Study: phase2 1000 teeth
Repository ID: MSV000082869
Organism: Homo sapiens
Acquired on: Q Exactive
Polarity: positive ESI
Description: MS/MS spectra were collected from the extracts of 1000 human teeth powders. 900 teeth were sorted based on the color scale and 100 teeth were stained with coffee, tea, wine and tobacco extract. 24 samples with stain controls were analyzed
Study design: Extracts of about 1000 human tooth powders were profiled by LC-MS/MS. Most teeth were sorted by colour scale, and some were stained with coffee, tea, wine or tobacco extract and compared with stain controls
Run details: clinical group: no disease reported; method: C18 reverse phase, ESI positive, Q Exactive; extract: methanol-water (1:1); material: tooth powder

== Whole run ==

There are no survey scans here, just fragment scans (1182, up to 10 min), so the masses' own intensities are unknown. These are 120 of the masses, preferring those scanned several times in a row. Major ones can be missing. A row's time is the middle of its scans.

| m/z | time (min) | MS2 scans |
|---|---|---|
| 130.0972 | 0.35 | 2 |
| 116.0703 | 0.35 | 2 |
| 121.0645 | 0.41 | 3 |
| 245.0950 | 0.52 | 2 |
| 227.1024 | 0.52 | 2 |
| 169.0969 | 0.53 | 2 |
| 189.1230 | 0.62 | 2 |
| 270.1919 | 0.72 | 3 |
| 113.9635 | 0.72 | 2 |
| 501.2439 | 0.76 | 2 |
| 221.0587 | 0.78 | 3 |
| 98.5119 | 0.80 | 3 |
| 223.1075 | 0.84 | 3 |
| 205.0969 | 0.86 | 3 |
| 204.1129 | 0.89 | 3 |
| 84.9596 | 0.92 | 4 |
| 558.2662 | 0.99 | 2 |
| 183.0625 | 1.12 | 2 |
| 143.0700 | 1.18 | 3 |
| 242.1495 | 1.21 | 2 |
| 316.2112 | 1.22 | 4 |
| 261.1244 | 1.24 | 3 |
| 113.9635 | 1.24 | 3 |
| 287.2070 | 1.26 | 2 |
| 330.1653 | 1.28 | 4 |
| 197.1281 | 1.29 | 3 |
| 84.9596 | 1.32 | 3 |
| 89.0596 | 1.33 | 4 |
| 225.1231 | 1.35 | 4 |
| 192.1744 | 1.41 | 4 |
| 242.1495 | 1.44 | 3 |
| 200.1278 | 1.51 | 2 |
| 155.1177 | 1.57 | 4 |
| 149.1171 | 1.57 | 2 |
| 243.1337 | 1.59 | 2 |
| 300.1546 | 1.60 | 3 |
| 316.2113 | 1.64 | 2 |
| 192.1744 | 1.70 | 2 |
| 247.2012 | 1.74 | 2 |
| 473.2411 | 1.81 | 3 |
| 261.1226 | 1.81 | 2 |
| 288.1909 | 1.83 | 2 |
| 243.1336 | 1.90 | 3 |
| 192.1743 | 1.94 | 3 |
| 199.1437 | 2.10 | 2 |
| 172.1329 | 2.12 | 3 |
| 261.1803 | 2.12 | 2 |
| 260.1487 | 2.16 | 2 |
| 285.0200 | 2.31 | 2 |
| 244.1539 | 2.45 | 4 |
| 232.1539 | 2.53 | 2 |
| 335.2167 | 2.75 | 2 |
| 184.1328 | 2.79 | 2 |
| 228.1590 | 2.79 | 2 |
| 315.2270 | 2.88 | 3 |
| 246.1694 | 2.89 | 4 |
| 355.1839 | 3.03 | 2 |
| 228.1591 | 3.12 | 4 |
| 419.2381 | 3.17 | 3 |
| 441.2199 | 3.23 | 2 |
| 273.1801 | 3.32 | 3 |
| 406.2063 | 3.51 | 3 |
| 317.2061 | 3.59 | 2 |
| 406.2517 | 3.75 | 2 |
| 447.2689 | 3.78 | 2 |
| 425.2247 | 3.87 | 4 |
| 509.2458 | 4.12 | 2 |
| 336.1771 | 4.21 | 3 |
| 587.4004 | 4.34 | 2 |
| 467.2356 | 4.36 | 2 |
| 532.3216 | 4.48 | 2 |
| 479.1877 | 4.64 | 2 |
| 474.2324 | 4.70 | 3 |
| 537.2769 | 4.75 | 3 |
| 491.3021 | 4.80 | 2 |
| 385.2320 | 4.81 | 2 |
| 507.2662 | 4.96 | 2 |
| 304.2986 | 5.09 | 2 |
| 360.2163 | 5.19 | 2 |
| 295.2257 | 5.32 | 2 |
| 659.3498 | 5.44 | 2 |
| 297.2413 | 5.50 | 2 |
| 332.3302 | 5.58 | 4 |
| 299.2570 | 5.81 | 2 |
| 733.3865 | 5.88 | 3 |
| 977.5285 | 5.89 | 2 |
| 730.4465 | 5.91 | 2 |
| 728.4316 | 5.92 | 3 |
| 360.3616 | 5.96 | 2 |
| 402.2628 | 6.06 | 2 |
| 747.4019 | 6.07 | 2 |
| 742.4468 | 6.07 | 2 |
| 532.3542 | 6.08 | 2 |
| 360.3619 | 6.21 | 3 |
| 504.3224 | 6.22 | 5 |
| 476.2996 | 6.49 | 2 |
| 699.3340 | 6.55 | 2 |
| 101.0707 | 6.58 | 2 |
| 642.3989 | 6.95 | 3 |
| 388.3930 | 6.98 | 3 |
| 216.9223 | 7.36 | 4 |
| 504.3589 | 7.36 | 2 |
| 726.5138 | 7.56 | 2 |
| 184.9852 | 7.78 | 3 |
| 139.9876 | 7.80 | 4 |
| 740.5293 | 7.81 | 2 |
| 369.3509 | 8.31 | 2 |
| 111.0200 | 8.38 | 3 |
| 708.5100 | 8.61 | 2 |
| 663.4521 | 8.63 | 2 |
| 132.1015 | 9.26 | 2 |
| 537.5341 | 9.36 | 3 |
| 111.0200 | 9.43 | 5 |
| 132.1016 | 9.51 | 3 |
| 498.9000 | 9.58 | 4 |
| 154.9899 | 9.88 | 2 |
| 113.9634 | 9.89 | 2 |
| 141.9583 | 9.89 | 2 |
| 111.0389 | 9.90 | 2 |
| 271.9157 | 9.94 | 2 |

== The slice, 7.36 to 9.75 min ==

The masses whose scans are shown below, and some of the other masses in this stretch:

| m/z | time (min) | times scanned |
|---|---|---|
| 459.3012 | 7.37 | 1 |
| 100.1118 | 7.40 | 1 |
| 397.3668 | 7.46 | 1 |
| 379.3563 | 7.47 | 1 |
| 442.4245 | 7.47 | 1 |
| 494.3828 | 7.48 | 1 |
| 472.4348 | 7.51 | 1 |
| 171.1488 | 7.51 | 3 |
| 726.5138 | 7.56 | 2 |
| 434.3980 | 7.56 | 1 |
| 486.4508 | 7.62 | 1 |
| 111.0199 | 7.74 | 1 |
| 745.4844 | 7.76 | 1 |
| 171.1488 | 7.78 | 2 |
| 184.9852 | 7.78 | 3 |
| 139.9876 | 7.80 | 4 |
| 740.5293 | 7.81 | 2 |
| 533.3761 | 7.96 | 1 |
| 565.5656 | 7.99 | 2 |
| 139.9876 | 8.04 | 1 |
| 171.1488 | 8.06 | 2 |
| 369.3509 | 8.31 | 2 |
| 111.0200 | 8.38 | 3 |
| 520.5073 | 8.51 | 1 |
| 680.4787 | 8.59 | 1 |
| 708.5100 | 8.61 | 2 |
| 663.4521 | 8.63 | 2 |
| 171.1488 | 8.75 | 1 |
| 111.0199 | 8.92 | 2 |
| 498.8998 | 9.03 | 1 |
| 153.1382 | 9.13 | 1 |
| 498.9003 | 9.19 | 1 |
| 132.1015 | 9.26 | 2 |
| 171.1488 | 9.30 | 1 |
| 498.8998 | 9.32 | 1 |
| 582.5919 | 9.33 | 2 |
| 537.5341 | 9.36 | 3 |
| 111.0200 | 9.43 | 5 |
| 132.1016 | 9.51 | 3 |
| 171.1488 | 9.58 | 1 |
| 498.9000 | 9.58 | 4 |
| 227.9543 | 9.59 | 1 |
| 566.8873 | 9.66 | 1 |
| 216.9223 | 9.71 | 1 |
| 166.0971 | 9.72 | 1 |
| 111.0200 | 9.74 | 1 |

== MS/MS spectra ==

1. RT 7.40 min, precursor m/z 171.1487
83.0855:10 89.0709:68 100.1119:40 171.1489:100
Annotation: C9H19N2O+; most likely C9H18N2O as [M+H]+. No structure assigned. (p = 0.98).
Chance of each structure for C9H18N2O [M+H]+:
- 1-Cyclohexyl-3-ethylurea, CCNC(=O)NC1CCCCC1 (0.24)
- 2-amino-N-cyclohexylpropanamide, CC(N)C(=O)NC1CCCCC1 (0.07)
- not listed (0.69)

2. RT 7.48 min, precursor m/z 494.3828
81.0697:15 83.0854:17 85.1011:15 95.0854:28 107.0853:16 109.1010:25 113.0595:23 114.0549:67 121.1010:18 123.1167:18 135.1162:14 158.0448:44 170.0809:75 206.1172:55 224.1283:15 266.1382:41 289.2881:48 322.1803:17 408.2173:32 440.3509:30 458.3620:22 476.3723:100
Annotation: C29H52NO5+; most likely C29H51NO5 as [M+H]+. No structure assigned. (p = 0.85)

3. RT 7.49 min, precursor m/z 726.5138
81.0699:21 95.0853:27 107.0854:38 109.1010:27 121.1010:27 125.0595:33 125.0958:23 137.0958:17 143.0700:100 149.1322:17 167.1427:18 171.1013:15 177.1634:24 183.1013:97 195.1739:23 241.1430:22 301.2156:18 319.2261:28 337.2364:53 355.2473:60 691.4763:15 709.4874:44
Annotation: Ion formula C40H72NO10+; adduct and structure open. (p = 0.98)

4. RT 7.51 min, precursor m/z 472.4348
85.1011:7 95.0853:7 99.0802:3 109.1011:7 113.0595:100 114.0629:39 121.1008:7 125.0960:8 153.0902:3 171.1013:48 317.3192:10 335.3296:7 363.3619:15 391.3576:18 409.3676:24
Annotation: C28H58NO4+; most likely C28H54O4 as [M+NH4]+. No structure assigned. (p = 0.99)

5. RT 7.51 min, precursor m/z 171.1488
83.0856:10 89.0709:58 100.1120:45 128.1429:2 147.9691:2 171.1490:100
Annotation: C9H19N2O+; most likely C9H18N2O as [M+H]+. No structure assigned. (p = 0.98).
Chance of each structure for C9H18N2O [M+H]+:
- 1-Cyclohexyl-3-ethylurea, CCNC(=O)NC1CCCCC1 (0.24)
- 2-amino-N-cyclohexylpropanamide, CC(N)C(=O)NC1CCCCC1 (0.07)
- not listed (0.69)

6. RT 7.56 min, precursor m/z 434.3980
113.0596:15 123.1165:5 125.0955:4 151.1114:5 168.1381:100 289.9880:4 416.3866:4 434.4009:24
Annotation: Ion formula C28H52NO2+; adduct and structure open. (p = 0.96).
Chance of each structure for C28H51NO2 [M+H]+:
- CCCCCCCCCCCCCCCCCC(=O)NC1C(=O)C2(C)CCC1C2(C)C (in silico) (0.11)
- not listed (0.89)

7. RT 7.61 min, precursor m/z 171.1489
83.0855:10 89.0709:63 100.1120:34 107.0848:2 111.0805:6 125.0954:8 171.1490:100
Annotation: C9H19N2O+; most likely C9H18N2O as [M+H]+. No structure assigned. (p = 0.97).
Chance of each structure for C9H18N2O [M+H]+:
- 1-Cyclohexyl-3-ethylurea, CCNC(=O)NC1CCCCC1 (0.23)
- 2-amino-N-cyclohexylpropanamide, CC(N)C(=O)NC1CCCCC1 (0.07)
- not listed (0.70)

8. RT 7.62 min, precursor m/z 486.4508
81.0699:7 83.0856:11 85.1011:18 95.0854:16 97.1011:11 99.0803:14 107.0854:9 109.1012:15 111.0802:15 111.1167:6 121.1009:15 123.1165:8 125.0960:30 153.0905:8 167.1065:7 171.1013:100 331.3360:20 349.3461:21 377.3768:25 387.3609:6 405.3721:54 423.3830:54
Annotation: C29H60NO4+; most likely C29H56O4 as [M+NH4]+. No structure assigned. (p = 0.97) Likely class: Fatty Acyls.

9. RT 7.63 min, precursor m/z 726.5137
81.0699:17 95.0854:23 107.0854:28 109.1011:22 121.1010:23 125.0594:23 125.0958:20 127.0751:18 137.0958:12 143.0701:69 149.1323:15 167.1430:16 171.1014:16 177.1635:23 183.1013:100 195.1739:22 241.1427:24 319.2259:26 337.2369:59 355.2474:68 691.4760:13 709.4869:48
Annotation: Ion formula C40H72NO10+; adduct and structure open. (p = 0.98)

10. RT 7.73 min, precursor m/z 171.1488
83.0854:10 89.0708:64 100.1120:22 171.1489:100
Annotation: C9H19N2O+; most likely C9H18N2O as [M+H]+. No structure assigned. (p = 0.98).
Chance of each structure for C9H18N2O [M+H]+:
- 1-Cyclohexyl-3-ethylurea, CCNC(=O)NC1CCCCC1 (0.24)
- 2-amino-N-cyclohexylpropanamide, CC(N)C(=O)NC1CCCCC1 (0.07)
- not listed (0.69)

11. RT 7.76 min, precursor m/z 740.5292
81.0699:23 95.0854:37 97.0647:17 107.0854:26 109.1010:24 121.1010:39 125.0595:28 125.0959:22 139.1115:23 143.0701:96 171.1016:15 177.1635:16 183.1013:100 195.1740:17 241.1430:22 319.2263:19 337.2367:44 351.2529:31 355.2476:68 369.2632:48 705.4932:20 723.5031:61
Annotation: C41H74NO10+; most likely C41H70O10 as [M+NH4]+. No structure assigned. (p = 0.99)

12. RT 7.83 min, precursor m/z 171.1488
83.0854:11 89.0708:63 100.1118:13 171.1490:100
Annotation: C9H19N2O+; most likely C9H18N2O as [M+H]+. No structure assigned. (p = 0.97).
Chance of each structure for C9H18N2O [M+H]+:
- 1-Cyclohexyl-3-ethylurea, CCNC(=O)NC1CCCCC1 (0.24)
- 2-amino-N-cyclohexylpropanamide, CC(N)C(=O)NC1CCCCC1 (0.07)
- not listed (0.69)

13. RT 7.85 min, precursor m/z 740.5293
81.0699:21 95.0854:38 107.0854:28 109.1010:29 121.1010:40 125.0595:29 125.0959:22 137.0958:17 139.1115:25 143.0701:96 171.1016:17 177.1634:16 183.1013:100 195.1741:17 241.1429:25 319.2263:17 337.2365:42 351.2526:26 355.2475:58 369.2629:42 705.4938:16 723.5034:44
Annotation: C41H74NO10+; most likely C41H70O10 as [M+NH4]+. No structure assigned. (p = 0.99)

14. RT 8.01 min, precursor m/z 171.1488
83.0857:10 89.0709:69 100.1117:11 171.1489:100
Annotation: C9H19N2O+; most likely C9H18N2O as [M+H]+. No structure assigned. (p = 0.98).
Chance of each structure for C9H18N2O [M+H]+:
- 1-Cyclohexyl-3-ethylurea, CCNC(=O)NC1CCCCC1 (0.24)
- 2-amino-N-cyclohexylpropanamide, CC(N)C(=O)NC1CCCCC1 (0.07)
- not listed (0.69)

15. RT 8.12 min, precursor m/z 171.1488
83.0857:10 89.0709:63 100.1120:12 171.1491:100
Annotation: C9H19N2O+; most likely C9H18N2O as [M+H]+. No structure assigned. (p = 0.98).
Chance of each structure for C9H18N2O [M+H]+:
- 1-Cyclohexyl-3-ethylurea, CCNC(=O)NC1CCCCC1 (0.24)
- 2-amino-N-cyclohexylpropanamide, CC(N)C(=O)NC1CCCCC1 (0.07)
- not listed (0.69)

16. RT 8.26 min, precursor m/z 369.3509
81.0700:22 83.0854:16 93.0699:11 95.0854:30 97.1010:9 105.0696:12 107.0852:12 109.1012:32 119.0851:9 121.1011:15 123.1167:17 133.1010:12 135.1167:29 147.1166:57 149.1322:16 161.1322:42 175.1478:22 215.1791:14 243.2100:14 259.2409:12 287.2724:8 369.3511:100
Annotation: Ion formula C27H45+; adduct and structure open. (p = 1.00) Likely class: Steroids and steroid derivatives.

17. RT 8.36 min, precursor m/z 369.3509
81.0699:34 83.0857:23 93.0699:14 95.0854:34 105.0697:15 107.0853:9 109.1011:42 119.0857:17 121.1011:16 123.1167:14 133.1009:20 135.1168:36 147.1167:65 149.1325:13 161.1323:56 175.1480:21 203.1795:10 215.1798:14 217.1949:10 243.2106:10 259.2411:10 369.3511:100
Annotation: Ion formula C27H45+; adduct and structure open. (p = 1.00) Likely class: Steroids and steroid derivatives.

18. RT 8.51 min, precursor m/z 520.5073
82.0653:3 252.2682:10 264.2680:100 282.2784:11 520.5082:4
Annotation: Level 3: Cer 18:1;O2/16:0 | C34H67NO3 | [M+H-H2O]+. Double-bond positions are not determined.

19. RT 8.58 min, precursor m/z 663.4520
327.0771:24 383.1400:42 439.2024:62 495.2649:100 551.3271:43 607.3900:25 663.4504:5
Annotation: Ion formula C42H64O4P+; adduct and structure open. (p = 0.99) Likely class: Organic phosphoric acids and derivatives.

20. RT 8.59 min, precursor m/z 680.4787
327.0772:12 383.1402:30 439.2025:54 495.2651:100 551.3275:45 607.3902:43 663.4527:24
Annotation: Precursor loses NH3 to 663.4527. [M+NH4]+ of C42H63O4P, probably Tris(2,4-di-tert-butylphenyl)phosphate, CC(C)(C)c1ccc(OP(=O)(Oc2ccc(C(C)(C)C)cc2C(C)(C)C)Oc2ccc(C(C)(C)C)cc2C(C)(C)C)c(C(C)(C)C)c1. (p = 0.84). Likely class: Organic phosphoric acids and derivatives.
Chance of each structure for C42H63O4P [M+NH4]+:
- Tris(2,4-di-tert-butylphenyl)phosphate, CC(C)(C)c1ccc(OP(=O)(Oc2ccc(C(C)(C)C)cc2C(C)(C)C)Oc2ccc(C(C)(C)C)cc2C(C)(C)C)c(C(C)(C)C)c1 (0.84)
- not listed (0.16)

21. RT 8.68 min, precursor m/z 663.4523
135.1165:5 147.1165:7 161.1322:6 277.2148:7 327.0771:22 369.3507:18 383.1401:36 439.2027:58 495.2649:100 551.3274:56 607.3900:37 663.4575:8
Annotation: Appears at about the same time as scan 20, and the two masses fit one molecule, C42H63O4P, as [M+NH4]+ there and [M+H]+ here. Formula C42H63O4P, ion [M+H]+. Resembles Tris(2,4-di-tert-butylphenyl)phosphate (CC(C)(C)c1ccc(OP(=O)(Oc2ccc(C(C)(C)C)cc2C(C)(C)C)Oc2ccc(C(C)(C)C)cc2C(C)(C)C)c(C(C)(C)C)c1) but not peak for peak; possibly an isomer. Class: Organic phosphoric acids and derivatives.

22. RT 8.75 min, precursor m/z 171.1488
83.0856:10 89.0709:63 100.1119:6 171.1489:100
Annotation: C9H19N2O+; most likely C9H18N2O as [M+H]+. No structure assigned. (p = 0.93).
Chance of each structure for C9H18N2O [M+H]+:
- 2-amino-N-cyclohexylpropanamide, CC(N)C(=O)NC1CCCCC1 (0.08)
- 2-(methylamino)-N-(1-methylcyclopentyl)acetamide, CNCC(=O)NC1(C)CCCC1 (0.04)
- 1-Cyclohexyl-3-ethylurea, CCNC(=O)NC1CCCCC1 (0.04)
- not listed (0.84)

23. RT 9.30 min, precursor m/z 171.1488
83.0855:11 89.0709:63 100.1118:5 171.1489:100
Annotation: C9H19N2O+; most likely C9H18N2O as [M+H]+. No structure assigned. (p = 0.93).
Chance of each structure for C9H18N2O [M+H]+:
- 2-amino-N-cyclohexylpropanamide, CC(N)C(=O)NC1CCCCC1 (0.08)
- 2-(methylamino)-N-(1-methylcyclopentyl)acetamide, CNCC(=O)NC1(C)CCCC1 (0.04)
- 1-Cyclohexyl-3-ethylurea, CCNC(=O)NC1CCCCC1 (0.04)
- not listed (0.84)

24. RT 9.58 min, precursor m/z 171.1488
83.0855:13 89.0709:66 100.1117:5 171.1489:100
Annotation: C9H19N2O+; most likely C9H18N2O as [M+H]+. No structure assigned. (p = 0.94).
Chance of each structure for C9H18N2O [M+H]+:
- 2-amino-N-cyclohexylpropanamide, CC(N)C(=O)NC1CCCCC1 (0.08)
- 2-(methylamino)-N-(1-methylcyclopentyl)acetamide, CNCC(=O)NC1(C)CCCC1 (0.04)
- 1-Cyclohexyl-3-ethylurea, CCNC(=O)NC1CCCCC1 (0.04)
- not listed (0.84)

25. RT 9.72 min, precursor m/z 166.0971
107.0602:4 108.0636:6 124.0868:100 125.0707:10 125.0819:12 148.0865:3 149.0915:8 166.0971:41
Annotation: C8H12N3O+; most likely C8H11N3O as [M+H]+. No structure assigned. (p = 0.97). Likely class: Organonitrogen compounds.
Chance of each structure for C8H11N3O [M+H]+:
- N-(4,6-dimethylpyrimidin-2-yl)acetamide, CC(=O)Nc1nc(C)cc(C)n1 (0.05)
- N-(2,5-dimethylpyrimidin-4-yl)acetamide, CC(=O)Nc1nc(C)ncc1C (in silico) (0.05)
- not listed (0.90)

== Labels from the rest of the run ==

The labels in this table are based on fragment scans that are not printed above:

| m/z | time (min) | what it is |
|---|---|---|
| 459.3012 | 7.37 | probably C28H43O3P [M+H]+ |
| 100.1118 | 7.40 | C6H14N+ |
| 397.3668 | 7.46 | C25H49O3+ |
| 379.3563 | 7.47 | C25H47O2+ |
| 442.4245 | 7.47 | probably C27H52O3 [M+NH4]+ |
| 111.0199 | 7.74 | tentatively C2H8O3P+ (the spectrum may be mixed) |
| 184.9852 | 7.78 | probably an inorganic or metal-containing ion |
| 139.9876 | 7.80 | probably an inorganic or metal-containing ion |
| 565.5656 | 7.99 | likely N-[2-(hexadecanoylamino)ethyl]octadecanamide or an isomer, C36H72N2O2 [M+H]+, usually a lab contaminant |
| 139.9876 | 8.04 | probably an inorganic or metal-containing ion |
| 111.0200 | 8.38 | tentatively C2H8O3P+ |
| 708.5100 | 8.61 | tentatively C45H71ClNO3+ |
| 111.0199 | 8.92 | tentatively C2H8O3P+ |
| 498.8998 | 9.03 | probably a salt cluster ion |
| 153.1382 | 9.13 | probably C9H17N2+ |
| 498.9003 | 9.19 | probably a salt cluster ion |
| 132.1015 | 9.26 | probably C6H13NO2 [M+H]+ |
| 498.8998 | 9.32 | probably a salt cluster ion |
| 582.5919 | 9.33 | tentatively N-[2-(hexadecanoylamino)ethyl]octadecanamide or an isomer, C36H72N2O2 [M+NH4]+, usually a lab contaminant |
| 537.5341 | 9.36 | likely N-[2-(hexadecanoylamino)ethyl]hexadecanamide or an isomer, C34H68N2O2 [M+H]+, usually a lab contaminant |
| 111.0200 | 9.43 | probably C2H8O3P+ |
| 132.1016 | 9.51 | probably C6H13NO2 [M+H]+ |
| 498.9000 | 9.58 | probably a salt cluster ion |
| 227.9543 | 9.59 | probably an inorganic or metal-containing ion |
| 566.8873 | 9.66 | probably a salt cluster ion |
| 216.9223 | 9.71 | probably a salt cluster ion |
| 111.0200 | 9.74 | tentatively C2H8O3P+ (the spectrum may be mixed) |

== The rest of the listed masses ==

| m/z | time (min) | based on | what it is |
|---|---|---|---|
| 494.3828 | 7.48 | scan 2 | probably C29H51NO5 [M+H]+ |
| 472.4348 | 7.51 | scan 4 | probably C28H54O4 [M+NH4]+ |
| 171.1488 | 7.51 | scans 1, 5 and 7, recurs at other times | probably C9H18N2O [M+H]+ (perhaps background, or a peak's tail) |
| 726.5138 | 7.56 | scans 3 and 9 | C40H72NO10+ |
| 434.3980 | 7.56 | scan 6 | C28H52NO2+ |
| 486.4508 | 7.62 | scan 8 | probably C29H56O4 [M+NH4]+ |
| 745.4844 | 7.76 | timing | probably [M+Na]+ of the molecule that gives 740.5293 (C41H70O10) |
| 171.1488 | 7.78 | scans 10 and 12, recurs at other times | probably C9H18N2O [M+H]+ (perhaps background, or a peak's tail) |
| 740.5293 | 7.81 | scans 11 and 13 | probably C41H70O10 [M+NH4]+ |
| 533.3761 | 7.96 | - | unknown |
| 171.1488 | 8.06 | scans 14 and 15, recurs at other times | probably C9H18N2O [M+H]+ (perhaps background, or a peak's tail) |
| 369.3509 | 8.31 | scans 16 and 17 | C27H45+ |
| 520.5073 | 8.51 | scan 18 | Cer 18:1;O2/16:0, C34H67NO3 [M+H-H2O]+ |
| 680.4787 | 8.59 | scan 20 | likely Tris(2,4-di-tert-butylphenyl)phosphate, C42H63O4P [M+NH4]+, usually a lab contaminant |
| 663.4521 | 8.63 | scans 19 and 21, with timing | probably [M+H]+ of the molecule that gives 680.4787 (likely Tris(2,4-di-tert-butylphenyl)phosphate), usually a lab contaminant |
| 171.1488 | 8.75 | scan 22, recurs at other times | probably C9H18N2O [M+H]+ (perhaps background, or a peak's tail) |
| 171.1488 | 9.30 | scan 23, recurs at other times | probably C9H18N2O [M+H]+ (perhaps background, or a peak's tail) |
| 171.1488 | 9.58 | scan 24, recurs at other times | probably C9H18N2O [M+H]+ (perhaps background, or a peak's tail) |
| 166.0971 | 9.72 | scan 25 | probably C8H11N3O [M+H]+ |

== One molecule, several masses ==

- At 7.81 min, 2 masses probably come from one molecule, C41H70O10: 740.5293 [M+NH4]+ and 745.4844 [M+Na]+.
- At 8.59 min, 2 masses probably come from one molecule, likely Tris(2,4-di-tert-butylphenyl)phosphate (C42H63O4P), usually a lab contaminant: 680.4787 [M+NH4]+ and 663.4521 [M+H]+.